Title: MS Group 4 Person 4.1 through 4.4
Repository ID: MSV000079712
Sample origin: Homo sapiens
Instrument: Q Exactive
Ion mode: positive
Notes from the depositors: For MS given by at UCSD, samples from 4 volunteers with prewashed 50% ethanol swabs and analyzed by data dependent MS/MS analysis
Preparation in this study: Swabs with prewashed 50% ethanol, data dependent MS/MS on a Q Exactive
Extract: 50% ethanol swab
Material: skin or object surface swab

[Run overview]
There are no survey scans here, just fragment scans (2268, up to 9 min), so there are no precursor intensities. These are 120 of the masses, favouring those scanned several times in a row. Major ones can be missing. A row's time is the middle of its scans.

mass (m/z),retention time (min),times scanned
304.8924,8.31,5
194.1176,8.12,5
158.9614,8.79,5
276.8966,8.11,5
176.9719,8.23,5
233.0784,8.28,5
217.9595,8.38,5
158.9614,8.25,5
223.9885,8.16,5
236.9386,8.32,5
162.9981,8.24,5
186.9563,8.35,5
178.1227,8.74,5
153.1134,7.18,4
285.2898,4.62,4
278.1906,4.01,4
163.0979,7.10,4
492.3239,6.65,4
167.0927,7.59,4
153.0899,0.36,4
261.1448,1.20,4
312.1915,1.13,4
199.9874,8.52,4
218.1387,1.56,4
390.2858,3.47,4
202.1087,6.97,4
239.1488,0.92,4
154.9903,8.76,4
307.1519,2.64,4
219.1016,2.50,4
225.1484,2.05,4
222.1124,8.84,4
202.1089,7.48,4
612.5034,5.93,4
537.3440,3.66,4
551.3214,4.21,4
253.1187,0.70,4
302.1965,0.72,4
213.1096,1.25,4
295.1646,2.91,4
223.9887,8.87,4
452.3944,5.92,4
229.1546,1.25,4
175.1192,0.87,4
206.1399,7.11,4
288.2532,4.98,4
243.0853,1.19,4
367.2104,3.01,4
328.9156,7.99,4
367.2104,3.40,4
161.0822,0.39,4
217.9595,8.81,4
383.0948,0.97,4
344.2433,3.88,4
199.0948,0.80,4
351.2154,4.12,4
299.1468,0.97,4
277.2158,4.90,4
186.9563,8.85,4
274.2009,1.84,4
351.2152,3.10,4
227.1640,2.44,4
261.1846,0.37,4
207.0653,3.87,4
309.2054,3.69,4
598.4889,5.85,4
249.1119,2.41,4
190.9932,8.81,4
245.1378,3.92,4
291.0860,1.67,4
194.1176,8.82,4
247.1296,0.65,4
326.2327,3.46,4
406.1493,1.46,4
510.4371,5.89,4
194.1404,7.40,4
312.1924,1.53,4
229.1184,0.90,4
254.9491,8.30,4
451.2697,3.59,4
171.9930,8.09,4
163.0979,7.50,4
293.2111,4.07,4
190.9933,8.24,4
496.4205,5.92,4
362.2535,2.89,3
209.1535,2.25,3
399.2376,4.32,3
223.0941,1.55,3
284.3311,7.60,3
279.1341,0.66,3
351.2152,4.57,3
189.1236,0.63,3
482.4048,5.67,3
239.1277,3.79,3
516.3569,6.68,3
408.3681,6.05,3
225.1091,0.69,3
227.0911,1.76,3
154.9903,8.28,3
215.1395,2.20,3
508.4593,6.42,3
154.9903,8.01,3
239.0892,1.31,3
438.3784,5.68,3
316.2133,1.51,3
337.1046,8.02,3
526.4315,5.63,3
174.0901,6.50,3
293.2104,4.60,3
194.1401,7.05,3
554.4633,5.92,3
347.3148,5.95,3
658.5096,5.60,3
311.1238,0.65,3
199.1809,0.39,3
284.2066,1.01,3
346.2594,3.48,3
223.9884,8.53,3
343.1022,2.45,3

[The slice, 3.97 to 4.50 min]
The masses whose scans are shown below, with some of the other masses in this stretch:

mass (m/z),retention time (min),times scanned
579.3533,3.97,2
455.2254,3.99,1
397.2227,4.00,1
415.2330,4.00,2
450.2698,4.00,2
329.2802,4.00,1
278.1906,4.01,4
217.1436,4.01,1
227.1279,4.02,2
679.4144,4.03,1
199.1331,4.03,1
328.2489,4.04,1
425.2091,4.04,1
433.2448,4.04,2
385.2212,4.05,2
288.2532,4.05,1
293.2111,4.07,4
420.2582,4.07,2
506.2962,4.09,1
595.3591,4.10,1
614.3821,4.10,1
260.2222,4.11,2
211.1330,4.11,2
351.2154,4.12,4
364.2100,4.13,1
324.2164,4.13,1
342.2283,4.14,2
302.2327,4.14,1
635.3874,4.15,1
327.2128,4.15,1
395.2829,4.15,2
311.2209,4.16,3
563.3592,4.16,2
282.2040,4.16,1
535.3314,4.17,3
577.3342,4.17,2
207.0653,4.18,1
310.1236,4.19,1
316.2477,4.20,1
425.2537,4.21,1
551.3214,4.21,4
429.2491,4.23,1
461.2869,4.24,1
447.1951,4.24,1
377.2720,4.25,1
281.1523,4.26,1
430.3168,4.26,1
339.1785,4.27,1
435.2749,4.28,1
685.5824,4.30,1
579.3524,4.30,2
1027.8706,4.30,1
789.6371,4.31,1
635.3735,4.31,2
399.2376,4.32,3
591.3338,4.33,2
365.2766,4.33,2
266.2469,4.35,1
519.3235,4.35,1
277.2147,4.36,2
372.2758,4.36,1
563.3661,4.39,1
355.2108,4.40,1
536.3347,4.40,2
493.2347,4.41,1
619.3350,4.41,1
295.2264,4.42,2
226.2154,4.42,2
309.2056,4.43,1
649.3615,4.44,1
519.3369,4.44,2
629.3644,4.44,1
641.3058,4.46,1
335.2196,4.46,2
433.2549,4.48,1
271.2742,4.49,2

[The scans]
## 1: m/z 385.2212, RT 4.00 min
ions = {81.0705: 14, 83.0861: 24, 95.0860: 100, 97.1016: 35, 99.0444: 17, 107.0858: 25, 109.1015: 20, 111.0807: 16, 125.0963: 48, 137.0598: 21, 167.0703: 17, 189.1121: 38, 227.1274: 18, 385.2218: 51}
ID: Tentative composition C20H33O7+. This ion alone may not settle the call.
Assigned peaks:
m/z 81.0705 C6H9+
m/z 83.0861 C6H11+
m/z 95.0860 C7H11+
m/z 97.1016 C7H13+
m/z 99.0444 C5H7O2+
m/z 107.0858 C8H11+
m/z 109.1015 C8H13+
m/z 111.0807 C7H11O+
m/z 125.0963 C8H13O+
m/z 137.0598 C8H9O2+
m/z 167.0703 C9H11O3+
m/z 189.1121 C9H17O4+
m/z 227.1274 C12H19O4+
m/z 385.2218 C20H33O7+ precursor

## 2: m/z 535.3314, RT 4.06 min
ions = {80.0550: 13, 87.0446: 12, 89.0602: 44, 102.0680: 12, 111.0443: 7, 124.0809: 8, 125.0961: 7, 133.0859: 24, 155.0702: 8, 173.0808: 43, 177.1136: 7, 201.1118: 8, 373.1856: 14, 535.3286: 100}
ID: Fragments with one fitting formula: 155.0702 C8H11O3+, 133.0859 C6H13O3+, 125.0961 C8H13O+, 111.0443 C6H7O2+, 89.0602 C4H9O2+, 87.0446 C4H7O2+. Possible markers: 133.0859 (polyethylene glycol unit), 89.0602 (polyethylene glycol unit). No confident formula. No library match.

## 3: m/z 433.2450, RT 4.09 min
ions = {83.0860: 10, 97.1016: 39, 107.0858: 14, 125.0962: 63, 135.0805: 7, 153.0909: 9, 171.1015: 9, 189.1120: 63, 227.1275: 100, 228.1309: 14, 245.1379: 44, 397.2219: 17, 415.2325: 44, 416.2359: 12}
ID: Probably not a sample metabolite as such: magnesium adduct ion, MgC18H39N3O5S+.

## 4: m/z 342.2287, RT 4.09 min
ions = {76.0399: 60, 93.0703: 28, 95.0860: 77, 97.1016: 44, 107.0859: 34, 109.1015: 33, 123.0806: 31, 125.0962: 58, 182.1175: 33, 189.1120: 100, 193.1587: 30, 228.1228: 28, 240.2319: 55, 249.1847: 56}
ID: A weak lead: FA 16:2;O2 amide of glycine, C18H31NO5, [M+H]+.
Assigned peaks:
m/z 76.0399 C2H6NO2+
m/z 93.0703 C7H9+
m/z 95.0860 C7H11+
m/z 97.1016 C7H13+
m/z 107.0859 C8H11+
m/z 109.1015 C8H13+
m/z 123.0806 C8H11O+
m/z 125.0962 C8H13O+
m/z 182.1175 C10H16NO2+
m/z 189.1120 C9H17O4+
m/z 193.1587 C13H21O+
m/z 228.1228 C11H18NO4+
m/z 240.2319 C15H30NO+
m/z 249.1847 C16H25O2+

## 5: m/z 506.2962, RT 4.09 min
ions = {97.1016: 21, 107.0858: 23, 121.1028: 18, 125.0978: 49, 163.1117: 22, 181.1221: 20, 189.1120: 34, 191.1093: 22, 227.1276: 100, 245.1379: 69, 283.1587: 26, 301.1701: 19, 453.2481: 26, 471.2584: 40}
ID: Tentative composition C24H44NO10+.
Assigned peaks:
m/z 97.1016 C7H13+
m/z 107.0858 C8H11+
m/z 163.1117 C11H15O+
m/z 181.1221 C11H17O2+
m/z 189.1120 C9H17O4+
m/z 227.1276 C12H19O4+
m/z 245.1379 C12H21O5+
m/z 453.2481 C24H37O8+
m/z 471.2584 C24H39O9+

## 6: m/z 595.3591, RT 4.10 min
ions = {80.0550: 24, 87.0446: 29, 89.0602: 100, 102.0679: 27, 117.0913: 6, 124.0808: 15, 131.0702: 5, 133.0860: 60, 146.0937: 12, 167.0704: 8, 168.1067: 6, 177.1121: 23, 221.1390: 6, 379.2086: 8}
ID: Fragments with one fitting formula: 133.0860 C6H13O3+, 131.0702 C6H11O3+, 117.0913 C6H13O2+, 89.0602 C4H9O2+, 87.0446 C4H7O2+. Possible markers: 133.0860 (polyethylene glycol unit), 89.0602 (polyethylene glycol unit). Formula candidates: C31H51N2O9+ 0.29; C34H52NaO7+ 0.11. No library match.

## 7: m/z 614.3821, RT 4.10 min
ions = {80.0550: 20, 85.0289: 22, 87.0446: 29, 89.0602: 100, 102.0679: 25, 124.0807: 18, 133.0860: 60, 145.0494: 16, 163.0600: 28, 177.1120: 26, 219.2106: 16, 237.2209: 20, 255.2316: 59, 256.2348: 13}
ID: Fragments with one fitting formula: 133.0860 C6H13O3+, 89.0602 C4H9O2+, 87.0446 C4H7O2+, 85.0289 C4H5O2+. Possible markers: 133.0860 (polyethylene glycol unit), 89.0602 (polyethylene glycol unit). Formula candidates: C32H57NO8P+ 0.29. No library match.

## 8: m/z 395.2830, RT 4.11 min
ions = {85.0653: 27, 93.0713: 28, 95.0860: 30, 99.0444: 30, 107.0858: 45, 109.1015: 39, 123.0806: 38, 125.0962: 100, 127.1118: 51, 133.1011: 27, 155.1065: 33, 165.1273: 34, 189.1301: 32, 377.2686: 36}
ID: Fragments with one fitting formula: 165.1273 C11H17O+, 155.1065 C9H15O2+, 133.1011 C10H13+, 127.1118 C8H15O+, 125.0962 C8H13O+, 123.0806 C8H11O+, 109.1015 C8H13+, 107.0858 C8H11+, 99.0444 C5H7O2+, 95.0860 C7H11+, 85.0653 C5H9O+. No confident formula. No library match.

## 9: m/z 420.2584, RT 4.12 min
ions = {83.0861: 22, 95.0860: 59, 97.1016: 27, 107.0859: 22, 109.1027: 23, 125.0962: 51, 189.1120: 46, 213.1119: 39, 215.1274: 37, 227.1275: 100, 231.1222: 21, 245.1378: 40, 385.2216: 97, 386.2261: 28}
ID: Tentative composition C20H38NO8+.
Assigned peaks:
m/z 83.0861 C6H11+
m/z 95.0860 C7H11+
m/z 97.1016 C7H13+
m/z 107.0859 C8H11+
m/z 125.0962 C8H13O+
m/z 189.1120 C9H17O4+
m/z 213.1119 C11H17O4+
m/z 215.1274 C11H19O4+
m/z 227.1275 C12H19O4+
m/z 231.1222 C11H19O5+
m/z 245.1378 C12H21O5+
m/z 385.2216 C20H33O7+

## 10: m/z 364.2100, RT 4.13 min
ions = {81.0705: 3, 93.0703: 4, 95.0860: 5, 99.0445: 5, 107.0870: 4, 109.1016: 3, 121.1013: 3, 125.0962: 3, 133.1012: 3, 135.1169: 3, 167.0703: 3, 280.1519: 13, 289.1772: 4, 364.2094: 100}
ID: Comes out with scan 4, and together they fit one molecule, C18H31NO5, as [M+H]+ there and [M+Na]+ here. So this ion is probably C18H31NNaO5+.
Assigned peaks:
m/z 81.0705 C6H9+
m/z 93.0703 C7H9+
m/z 95.0860 C7H11+
m/z 99.0445 C5H7O2+
m/z 109.1016 C8H13+
m/z 121.1013 C9H13+
m/z 125.0962 C8H13O+
m/z 133.1012 C10H13+
m/z 135.1169 C10H15+
m/z 167.0703 C9H11O3+
m/z 280.1519 C13H23NNaO4+
m/z 289.1772 C16H26NaO3+
m/z 364.2094 C18H31NNaO5+ precursor

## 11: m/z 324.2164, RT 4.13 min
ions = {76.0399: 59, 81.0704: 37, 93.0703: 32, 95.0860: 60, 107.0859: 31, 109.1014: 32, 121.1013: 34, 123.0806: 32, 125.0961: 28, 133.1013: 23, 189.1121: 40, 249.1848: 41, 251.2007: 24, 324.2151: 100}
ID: Mass differences fit C2H5NO2 to 249.1848. Formula candidates: C18H30NO4+ 0.80. Under C18H30NO4+: peaks explained: 251.2007 C16H27O2+, 249.1848 C16H25O2+, 189.1121 C9H17O4+, 133.1013 C10H13+, 125.0961 C8H13O+, 123.0806 C8H11O+, 121.1013 C9H13+, 109.1014 C8H13+, 107.0859 C8H11+, 95.0860 C7H11+, 93.0703 C7H9+, 81.0704 C6H9+, 76.0399 C2H6NO2+. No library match.

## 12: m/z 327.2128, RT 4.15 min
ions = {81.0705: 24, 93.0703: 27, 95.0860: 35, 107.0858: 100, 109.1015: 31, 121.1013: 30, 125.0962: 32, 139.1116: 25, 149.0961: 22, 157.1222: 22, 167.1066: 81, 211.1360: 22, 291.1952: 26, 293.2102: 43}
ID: Fragments with one fitting formula: 157.1222 C9H17O2+, 125.0962 C8H13O+, 121.1013 C9H13+, 109.1015 C8H13+, 107.0858 C8H11+, 95.0860 C7H11+, 93.0703 C7H9+, 81.0705 C6H9+. No confident formula. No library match.

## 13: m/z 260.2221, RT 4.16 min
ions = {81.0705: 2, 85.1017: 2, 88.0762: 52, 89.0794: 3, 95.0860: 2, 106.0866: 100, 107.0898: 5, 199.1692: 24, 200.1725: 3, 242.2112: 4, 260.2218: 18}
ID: [M+H]+ of C14H29NO3, probably N,N-bis(2-hydroxyethyl)decanamide, CCCCCCCCCC(=O)N(CCO)CCO. Likely class: Fatty Acyls.
Assigned peaks:
m/z 88.0762 C4H10NO+
m/z 106.0866 C4H12NO2+ from *N(CCO)CCO
m/z 199.1692 C12H23O2+
m/z 260.2218 C14H30NO3+ precursor
Structure candidates for C14H29NO3 [M+H]+, most likely first:
N,N-bis(2-hydroxyethyl)decanamide, CCCCCCCCCC(=O)N(CCO)CCO: 0.77
other: 0.23

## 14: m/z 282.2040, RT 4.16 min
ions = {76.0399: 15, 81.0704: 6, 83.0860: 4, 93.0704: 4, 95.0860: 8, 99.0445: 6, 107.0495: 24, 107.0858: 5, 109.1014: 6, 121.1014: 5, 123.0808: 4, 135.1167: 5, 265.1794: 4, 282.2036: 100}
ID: Appears at about the same time as scan 13, and the two masses fit one molecule, C14H29NO3, as [M+H]+ there and [M+Na]+ here. [M+Na]+ of C14H29NO3, probably N,N-bis(2-hydroxyethyl)decanamide, CCCCCCCCCC(=O)N(CCO)CCO. This ion alone may not settle the call.
Assigned peaks:
m/z 76.0399 C2H6NO2+
m/z 81.0704 C6H9+
m/z 83.0860 C6H11+
m/z 93.0704 C7H9+
m/z 95.0860 C7H11+
m/z 99.0445 C5H7O2+
m/z 107.0495 C7H7O+
m/z 107.0858 C8H11+
m/z 109.1014 C8H13+
m/z 121.1014 C9H13+
m/z 123.0808 C8H11O+
m/z 135.1167 C10H15+
m/z 282.2036 C14H29NNaO3+ precursor

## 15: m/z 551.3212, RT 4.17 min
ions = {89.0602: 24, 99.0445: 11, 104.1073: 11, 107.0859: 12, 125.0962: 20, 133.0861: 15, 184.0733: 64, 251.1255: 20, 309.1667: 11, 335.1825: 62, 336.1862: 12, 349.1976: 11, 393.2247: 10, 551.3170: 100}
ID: Fragments with one fitting formula: 133.0861 C6H13O3+, 125.0962 C8H13O+, 107.0859 C8H11+, 104.1073 C5H14NO+, 99.0445 C5H7O2+, 89.0602 C4H9O2+. Possible markers: 133.0861 (polyethylene glycol unit), 104.1073 (choline), 89.0602 (polyethylene glycol unit). No confident formula. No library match.

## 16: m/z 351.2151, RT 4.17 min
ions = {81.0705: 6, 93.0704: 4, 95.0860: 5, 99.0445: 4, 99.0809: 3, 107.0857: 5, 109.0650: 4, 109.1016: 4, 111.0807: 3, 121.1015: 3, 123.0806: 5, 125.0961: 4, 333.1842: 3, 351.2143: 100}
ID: Tentative composition C18H32NaO5+. This ion alone may not settle the call.
Assigned peaks:
m/z 81.0705 C6H9+
m/z 93.0704 C7H9+
m/z 95.0860 C7H11+
m/z 99.0445 C5H7O2+
m/z 99.0809 C6H11O+
m/z 107.0857 C8H11+
m/z 109.0650 C7H9O+
m/z 109.1016 C8H13+
m/z 111.0807 C7H11O+
m/z 121.1015 C9H13+
m/z 123.0806 C8H11O+
m/z 125.0961 C8H13O+
m/z 351.2143 C18H32NaO5+ precursor

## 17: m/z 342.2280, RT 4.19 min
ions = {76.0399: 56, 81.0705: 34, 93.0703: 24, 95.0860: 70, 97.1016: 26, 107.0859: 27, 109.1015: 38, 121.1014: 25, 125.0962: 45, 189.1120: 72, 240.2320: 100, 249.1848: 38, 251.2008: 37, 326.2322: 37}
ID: Tentative composition C18H32NO5+.
Assigned peaks:
m/z 76.0399 C2H6NO2+
m/z 81.0705 C6H9+
m/z 93.0703 C7H9+
m/z 95.0860 C7H11+
m/z 97.1016 C7H13+
m/z 107.0859 C8H11+
m/z 109.1015 C8H13+
m/z 121.1014 C9H13+
m/z 125.0962 C8H13O+
m/z 189.1120 C9H17O4+
m/z 240.2320 C15H30NO+
m/z 249.1848 C16H25O2+
m/z 251.2008 C16H27O2+

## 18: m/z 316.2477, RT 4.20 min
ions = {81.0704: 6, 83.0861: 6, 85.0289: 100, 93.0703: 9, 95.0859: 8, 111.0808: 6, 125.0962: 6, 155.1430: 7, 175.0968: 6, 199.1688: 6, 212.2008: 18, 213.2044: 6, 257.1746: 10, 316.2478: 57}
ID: Level 3: CAR 10:0 | C17H33NO4 | [M+H]+.
Assigned peaks:
m/z 81.0704 C6H9+
m/z 83.0861 C6H11+
m/z 85.0289 C4H5O2+
m/z 93.0703 C7H9+
m/z 95.0859 C7H11+
m/z 111.0808 C7H11O+
m/z 125.0962 C8H13O+
m/z 155.1430 C10H19O+
m/z 175.0968 C8H15O4+
m/z 199.1688 C12H23O2+
m/z 212.2008 C13H26NO+
m/z 257.1746 C14H25O4+
m/z 316.2478 C17H34NO4+ precursor

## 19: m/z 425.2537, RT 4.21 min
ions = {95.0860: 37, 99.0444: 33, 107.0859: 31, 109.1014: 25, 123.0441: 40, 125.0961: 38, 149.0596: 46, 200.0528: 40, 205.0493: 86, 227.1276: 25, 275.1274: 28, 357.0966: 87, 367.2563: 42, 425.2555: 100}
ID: Tentative composition C23H37O7+. This ion alone may not settle the call.
Assigned peaks:
m/z 95.0860 C7H11+
m/z 99.0444 C5H7O2+
m/z 107.0859 C8H11+
m/z 109.1014 C8H13+
m/z 123.0441 C7H7O2+
m/z 125.0961 C8H13O+
m/z 149.0596 C9H9O2+
m/z 205.0493 C11H9O4+
m/z 227.1276 C12H19O4+
m/z 425.2555 C23H37O7+ precursor

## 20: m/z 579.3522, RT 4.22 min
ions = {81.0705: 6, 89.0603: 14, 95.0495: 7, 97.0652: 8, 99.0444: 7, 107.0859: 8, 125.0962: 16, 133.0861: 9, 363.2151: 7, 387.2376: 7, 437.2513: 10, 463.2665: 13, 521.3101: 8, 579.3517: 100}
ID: Tentative composition C32H51O9+. A better scan would help confirm this.
Assigned peaks:
m/z 81.0705 C6H9+
m/z 95.0495 C6H7O+
m/z 97.0652 C6H9O+
m/z 99.0444 C5H7O2+
m/z 107.0859 C8H11+
m/z 125.0962 C8H13O+
m/z 363.2151 C21H31O5+
m/z 387.2376 C20H35O7+
m/z 521.3101 C29H45O8+
m/z 579.3517 C32H51O9+ precursor

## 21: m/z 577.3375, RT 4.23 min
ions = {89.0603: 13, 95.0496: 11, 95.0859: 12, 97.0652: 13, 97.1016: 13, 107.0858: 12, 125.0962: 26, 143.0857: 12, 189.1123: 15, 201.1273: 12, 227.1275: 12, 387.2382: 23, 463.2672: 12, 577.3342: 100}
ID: Formula candidates: C32H49O9+ 0.84. Under C32H49O9+: fragments: 463.2672 C26H39O7+, 387.2382 C20H35O7+, 227.1275 C12H19O4+, 201.1273 C14H17O+, 189.1123 C9H17O4+, 143.0857 C11H11+, 125.0962 C8H13O+, 107.0858 C8H11+, 97.1016 C7H13+, 97.0652 C6H9O+, 95.0859 C7H11+, 95.0496 C6H7O+. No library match.

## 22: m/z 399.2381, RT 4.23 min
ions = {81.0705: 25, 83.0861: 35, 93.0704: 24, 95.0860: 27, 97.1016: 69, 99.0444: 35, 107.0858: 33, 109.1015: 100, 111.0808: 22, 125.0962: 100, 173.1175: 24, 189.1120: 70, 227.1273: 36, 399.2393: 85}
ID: Ion C21H35O7+, likely [M+H]+ of C21H34O7; structure open.
Assigned peaks:
m/z 81.0705 C6H9+
m/z 83.0861 C6H11+
m/z 93.0704 C7H9+
m/z 95.0860 C7H11+
m/z 97.1016 C7H13+
m/z 99.0444 C5H7O2+
m/z 107.0858 C8H11+
m/z 109.1015 C8H13+
m/z 111.0808 C7H11O+
m/z 125.0962 C8H13O+
m/z 173.1175 C9H17O3+
m/z 189.1120 C9H17O4+
m/z 227.1273 C12H19O4+
m/z 399.2393 C21H35O7+ precursor

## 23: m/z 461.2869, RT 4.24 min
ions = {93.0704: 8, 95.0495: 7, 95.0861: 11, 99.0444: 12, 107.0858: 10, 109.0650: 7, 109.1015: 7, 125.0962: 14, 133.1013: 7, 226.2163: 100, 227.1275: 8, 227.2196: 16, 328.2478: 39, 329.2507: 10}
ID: Fragments with one fitting formula: 133.1013 C10H13+, 125.0962 C8H13O+, 109.1015 C8H13+, 109.0650 C7H9O+, 107.0858 C8H11+, 99.0444 C5H7O2+, 95.0861 C7H11+, 95.0495 C6H7O+, 93.0704 C7H9+. No confident formula. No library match.

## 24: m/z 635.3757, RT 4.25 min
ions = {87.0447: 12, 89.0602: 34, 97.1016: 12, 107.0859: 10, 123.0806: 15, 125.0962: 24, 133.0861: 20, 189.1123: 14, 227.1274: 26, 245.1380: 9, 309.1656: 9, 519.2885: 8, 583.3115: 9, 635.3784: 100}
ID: Fragments with one fitting formula: 133.0861 C6H13O3+, 125.0962 C8H13O+, 123.0806 C8H11O+, 107.0859 C8H11+, 97.1016 C7H13+, 89.0602 C4H9O2+, 87.0447 C4H7O2+. Possible markers: 133.0861 (polyethylene glycol unit), 89.0602 (polyethylene glycol unit). No confident formula. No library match.

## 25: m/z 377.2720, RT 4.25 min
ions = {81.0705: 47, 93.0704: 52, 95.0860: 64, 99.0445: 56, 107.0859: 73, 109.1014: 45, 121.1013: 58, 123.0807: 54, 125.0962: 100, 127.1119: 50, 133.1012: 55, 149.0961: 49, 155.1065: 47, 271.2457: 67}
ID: Formula candidates: C20H41O4S+ 0.85. The first would be C20H40O4S as [M+H]+. Under C20H41O4S+: assigned ions: 271.2457 C17H35S+, 155.1065 C9H15O2+, 149.0961 C10H13O+, 133.1012 C10H13+, 127.1119 C8H15O+, 125.0962 C8H13O+, 123.0807 C8H11O+, 121.1013 C9H13+, 109.1014 C8H13+, 107.0859 C8H11+, 99.0445 C5H7O2+, 95.0860 C7H11+, 93.0704 C7H9+, 81.0705 C6H9+. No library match.

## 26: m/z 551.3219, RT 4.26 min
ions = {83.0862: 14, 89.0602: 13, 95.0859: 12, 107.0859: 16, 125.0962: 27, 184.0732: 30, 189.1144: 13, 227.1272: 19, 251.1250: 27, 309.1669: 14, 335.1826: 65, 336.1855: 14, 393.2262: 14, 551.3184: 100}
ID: Fragments with one fitting formula: 125.0962 C8H13O+, 107.0859 C8H11+, 95.0859 C7H11+, 89.0602 C4H9O2+, 83.0862 C6H11+. Possible markers: 89.0602 (polyethylene glycol unit). No confident formula. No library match.

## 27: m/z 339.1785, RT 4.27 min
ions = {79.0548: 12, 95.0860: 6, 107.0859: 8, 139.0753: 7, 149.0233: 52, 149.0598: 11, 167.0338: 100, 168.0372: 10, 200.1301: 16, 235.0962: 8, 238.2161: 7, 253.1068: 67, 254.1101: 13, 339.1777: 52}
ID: Fragments with one fitting formula: 107.0859 C8H11+, 95.0860 C7H11+, 79.0548 C6H7+. Formula candidates: C18H27O6+ 0.13. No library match.

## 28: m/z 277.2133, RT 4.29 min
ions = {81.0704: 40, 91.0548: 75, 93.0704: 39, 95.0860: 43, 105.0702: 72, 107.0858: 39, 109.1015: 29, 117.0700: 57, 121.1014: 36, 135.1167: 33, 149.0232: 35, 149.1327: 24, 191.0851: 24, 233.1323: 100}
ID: Fragments with one fitting formula: 109.1015 C8H13+, 95.0860 C7H11+, 81.0704 C6H9+. No confident formula. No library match.

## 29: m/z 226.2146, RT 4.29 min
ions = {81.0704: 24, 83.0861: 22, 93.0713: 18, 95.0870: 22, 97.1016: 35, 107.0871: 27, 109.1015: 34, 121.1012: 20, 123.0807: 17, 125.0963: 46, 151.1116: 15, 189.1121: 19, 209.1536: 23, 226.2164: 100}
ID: No confident formula. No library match.

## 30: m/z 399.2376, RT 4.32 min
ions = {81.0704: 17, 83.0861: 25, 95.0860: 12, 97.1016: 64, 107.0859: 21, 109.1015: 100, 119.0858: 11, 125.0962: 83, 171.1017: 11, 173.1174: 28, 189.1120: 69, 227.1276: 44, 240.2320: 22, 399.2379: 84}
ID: Ion C21H35O7+, likely [M+H]+ of C21H34O7; structure open.
Assigned peaks:
m/z 81.0704 C6H9+
m/z 83.0861 C6H11+
m/z 95.0860 C7H11+
m/z 97.1016 C7H13+
m/z 107.0859 C8H11+
m/z 109.1015 C8H13+
m/z 119.0858 C9H11+
m/z 125.0962 C8H13O+
m/z 171.1017 C9H15O3+
m/z 173.1174 C9H17O3+
m/z 189.1120 C9H17O4+
m/z 227.1276 C12H19O4+
m/z 399.2379 C21H35O7+ precursor

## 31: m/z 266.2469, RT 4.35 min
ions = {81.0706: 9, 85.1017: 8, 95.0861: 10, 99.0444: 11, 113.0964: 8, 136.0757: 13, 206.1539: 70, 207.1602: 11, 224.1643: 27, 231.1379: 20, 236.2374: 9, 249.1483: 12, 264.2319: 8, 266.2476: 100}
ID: Mass differences fit CH2O to 236.2374. Fragments with one fitting formula: 113.0964 C7H13O+, 95.0861 C7H11+, 85.1017 C6H13+, 81.0706 C6H9+. No confident formula. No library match.

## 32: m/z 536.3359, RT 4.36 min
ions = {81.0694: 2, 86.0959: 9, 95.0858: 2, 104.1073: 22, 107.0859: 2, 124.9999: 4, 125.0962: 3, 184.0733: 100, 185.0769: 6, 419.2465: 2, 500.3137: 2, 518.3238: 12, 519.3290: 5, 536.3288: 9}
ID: A weak lead: LPC 18:2;O, C26H50NO8P, [M+H]+.
Assigned peaks:
m/z 86.0959 C5H12N+
m/z 104.1073 C5H14NO+
m/z 124.9999 C2H6O4P+
m/z 184.0733 C5H15NO4P+
m/z 518.3238 C26H49NO7P+
m/z 536.3288 C26H51NO8P+ precursor

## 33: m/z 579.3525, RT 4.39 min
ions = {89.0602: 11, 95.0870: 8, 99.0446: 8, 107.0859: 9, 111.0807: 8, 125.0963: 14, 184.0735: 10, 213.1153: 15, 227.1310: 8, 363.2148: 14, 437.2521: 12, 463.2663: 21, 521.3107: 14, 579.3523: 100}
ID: Fragments with one fitting formula: 125.0963 C8H13O+, 111.0807 C7H11O+, 107.0859 C8H11+, 99.0446 C5H7O2+, 89.0602 C4H9O2+. Possible markers: 89.0602 (polyethylene glycol unit). No confident formula. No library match.

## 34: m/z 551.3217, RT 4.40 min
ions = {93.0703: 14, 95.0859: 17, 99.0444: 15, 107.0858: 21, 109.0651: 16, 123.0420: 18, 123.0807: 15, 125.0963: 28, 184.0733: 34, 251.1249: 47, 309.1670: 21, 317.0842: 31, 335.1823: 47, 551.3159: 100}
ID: Fragments with one fitting formula: 125.0963 C8H13O+, 123.0807 C8H11O+, 109.0651 C7H9O+, 107.0858 C8H11+, 99.0444 C5H7O2+, 95.0859 C7H11+, 93.0703 C7H9+. No confident formula. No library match.

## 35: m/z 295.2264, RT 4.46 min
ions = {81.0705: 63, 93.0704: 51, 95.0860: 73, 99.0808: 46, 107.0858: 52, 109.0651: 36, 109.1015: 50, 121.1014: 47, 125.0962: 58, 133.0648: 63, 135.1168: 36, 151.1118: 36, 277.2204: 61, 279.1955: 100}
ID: Ion C18H31O3+, likely [M+H]+ of C18H30O3; structure open.
Assigned peaks:
m/z 81.0705 C6H9+
m/z 93.0704 C7H9+
m/z 95.0860 C7H11+
m/z 99.0808 C6H11O+
m/z 107.0858 C8H11+
m/z 109.0651 C7H9O+
m/z 109.1015 C8H13+
m/z 121.1014 C9H13+
m/z 125.0962 C8H13O+
m/z 133.0648 C9H9O+
m/z 135.1168 C10H15+
m/z 151.1118 C10H15O+
m/z 279.1955 C17H27O3+

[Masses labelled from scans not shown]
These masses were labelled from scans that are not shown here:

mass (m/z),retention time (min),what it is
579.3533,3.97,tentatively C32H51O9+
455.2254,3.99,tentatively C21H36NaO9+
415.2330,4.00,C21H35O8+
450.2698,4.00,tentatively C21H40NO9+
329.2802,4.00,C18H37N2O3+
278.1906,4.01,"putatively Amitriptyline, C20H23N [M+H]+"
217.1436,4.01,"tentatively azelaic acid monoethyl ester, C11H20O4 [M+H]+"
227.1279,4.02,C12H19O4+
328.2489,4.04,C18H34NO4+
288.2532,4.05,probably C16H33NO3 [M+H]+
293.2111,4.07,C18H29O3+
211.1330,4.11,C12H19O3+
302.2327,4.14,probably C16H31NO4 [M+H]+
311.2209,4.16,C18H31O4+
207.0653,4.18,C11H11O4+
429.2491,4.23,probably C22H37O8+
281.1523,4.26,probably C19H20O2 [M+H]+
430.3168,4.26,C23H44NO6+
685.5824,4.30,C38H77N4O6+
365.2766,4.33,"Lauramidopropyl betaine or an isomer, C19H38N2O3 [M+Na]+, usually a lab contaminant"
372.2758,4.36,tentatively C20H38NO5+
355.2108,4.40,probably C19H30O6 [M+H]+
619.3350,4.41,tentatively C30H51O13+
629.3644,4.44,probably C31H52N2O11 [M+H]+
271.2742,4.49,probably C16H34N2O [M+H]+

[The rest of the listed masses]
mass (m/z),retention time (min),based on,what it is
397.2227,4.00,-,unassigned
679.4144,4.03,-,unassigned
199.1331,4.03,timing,probably [M+H-H2O]+ of the molecule that gives 217.1436 (tentatively azelaic acid monoethyl ester)
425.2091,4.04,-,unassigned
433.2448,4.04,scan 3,probably a magnesium adduct ion
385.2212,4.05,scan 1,tentatively C20H33O7+
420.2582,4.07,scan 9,tentatively C20H38NO8+
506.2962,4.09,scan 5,tentatively C24H44NO10+
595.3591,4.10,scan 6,unassigned
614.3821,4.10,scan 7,unassigned
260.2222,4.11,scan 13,"likely N,N-bis(2-hydroxyethyl)decanamide, C14H29NO3 [M+H]+, usually a lab contaminant"
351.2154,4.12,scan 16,tentatively C18H32NaO5+
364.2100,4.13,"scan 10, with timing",probably [M+Na]+ of the molecule that gives 342.2283 (tentatively FA 16:2;O2 amide of glycine)
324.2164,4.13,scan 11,unassigned
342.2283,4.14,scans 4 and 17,"tentatively FA 16:2;O2 amide of glycine, C18H31NO5 [M+H]+"
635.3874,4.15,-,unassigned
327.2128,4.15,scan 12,unassigned
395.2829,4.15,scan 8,unassigned
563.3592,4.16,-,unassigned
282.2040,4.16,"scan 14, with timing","probably [M+Na]+ of the molecule that gives 260.2222 (likely N,N-bis(2-hydroxyethyl)decanamide), usually a lab contaminant"
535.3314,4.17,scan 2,unassigned
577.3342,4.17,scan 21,unassigned
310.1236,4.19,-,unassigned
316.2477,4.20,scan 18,"CAR 10:0, C17H33NO4 [M+H]+"
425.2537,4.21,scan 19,tentatively C23H37O7+
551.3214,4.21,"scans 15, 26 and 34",unassigned
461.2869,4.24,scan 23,unassigned
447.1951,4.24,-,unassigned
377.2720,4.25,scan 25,unassigned
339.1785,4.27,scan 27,unassigned
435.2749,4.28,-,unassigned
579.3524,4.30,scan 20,tentatively C32H51O9+
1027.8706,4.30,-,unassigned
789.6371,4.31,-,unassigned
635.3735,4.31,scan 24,unassigned
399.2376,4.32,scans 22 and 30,probably C21H34O7 [M+H]+
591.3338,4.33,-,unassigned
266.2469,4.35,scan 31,unassigned
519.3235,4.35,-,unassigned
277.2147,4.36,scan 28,unassigned
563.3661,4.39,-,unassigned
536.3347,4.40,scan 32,"tentatively LPC 18:2;O, C26H50NO8P [M+H]+"
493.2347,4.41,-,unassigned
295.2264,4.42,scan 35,probably C18H30O3 [M+H]+
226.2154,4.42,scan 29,unassigned
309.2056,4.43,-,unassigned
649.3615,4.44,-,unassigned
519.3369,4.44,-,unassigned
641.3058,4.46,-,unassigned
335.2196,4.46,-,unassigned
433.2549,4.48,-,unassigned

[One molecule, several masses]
- At 4.01 min, 2 masses probably come from one molecule, tentatively azelaic acid monoethyl ester (C11H20O4): 217.1436 [M+H]+ and 199.1331 [M+H-H2O]+.
- At 4.11 min, 2 masses probably come from one molecule, likely N,N-bis(2-hydroxyethyl)decanamide (C14H29NO3), usually a lab contaminant: 260.2222 [M+H]+ and 282.2040 [M+Na]+.
- At 4.14 min, 2 masses probably come from one molecule, tentatively FA 16:2;O2 amide of glycine (C18H31NO5): 342.2283 [M+H]+ and 364.2100 [M+Na]+.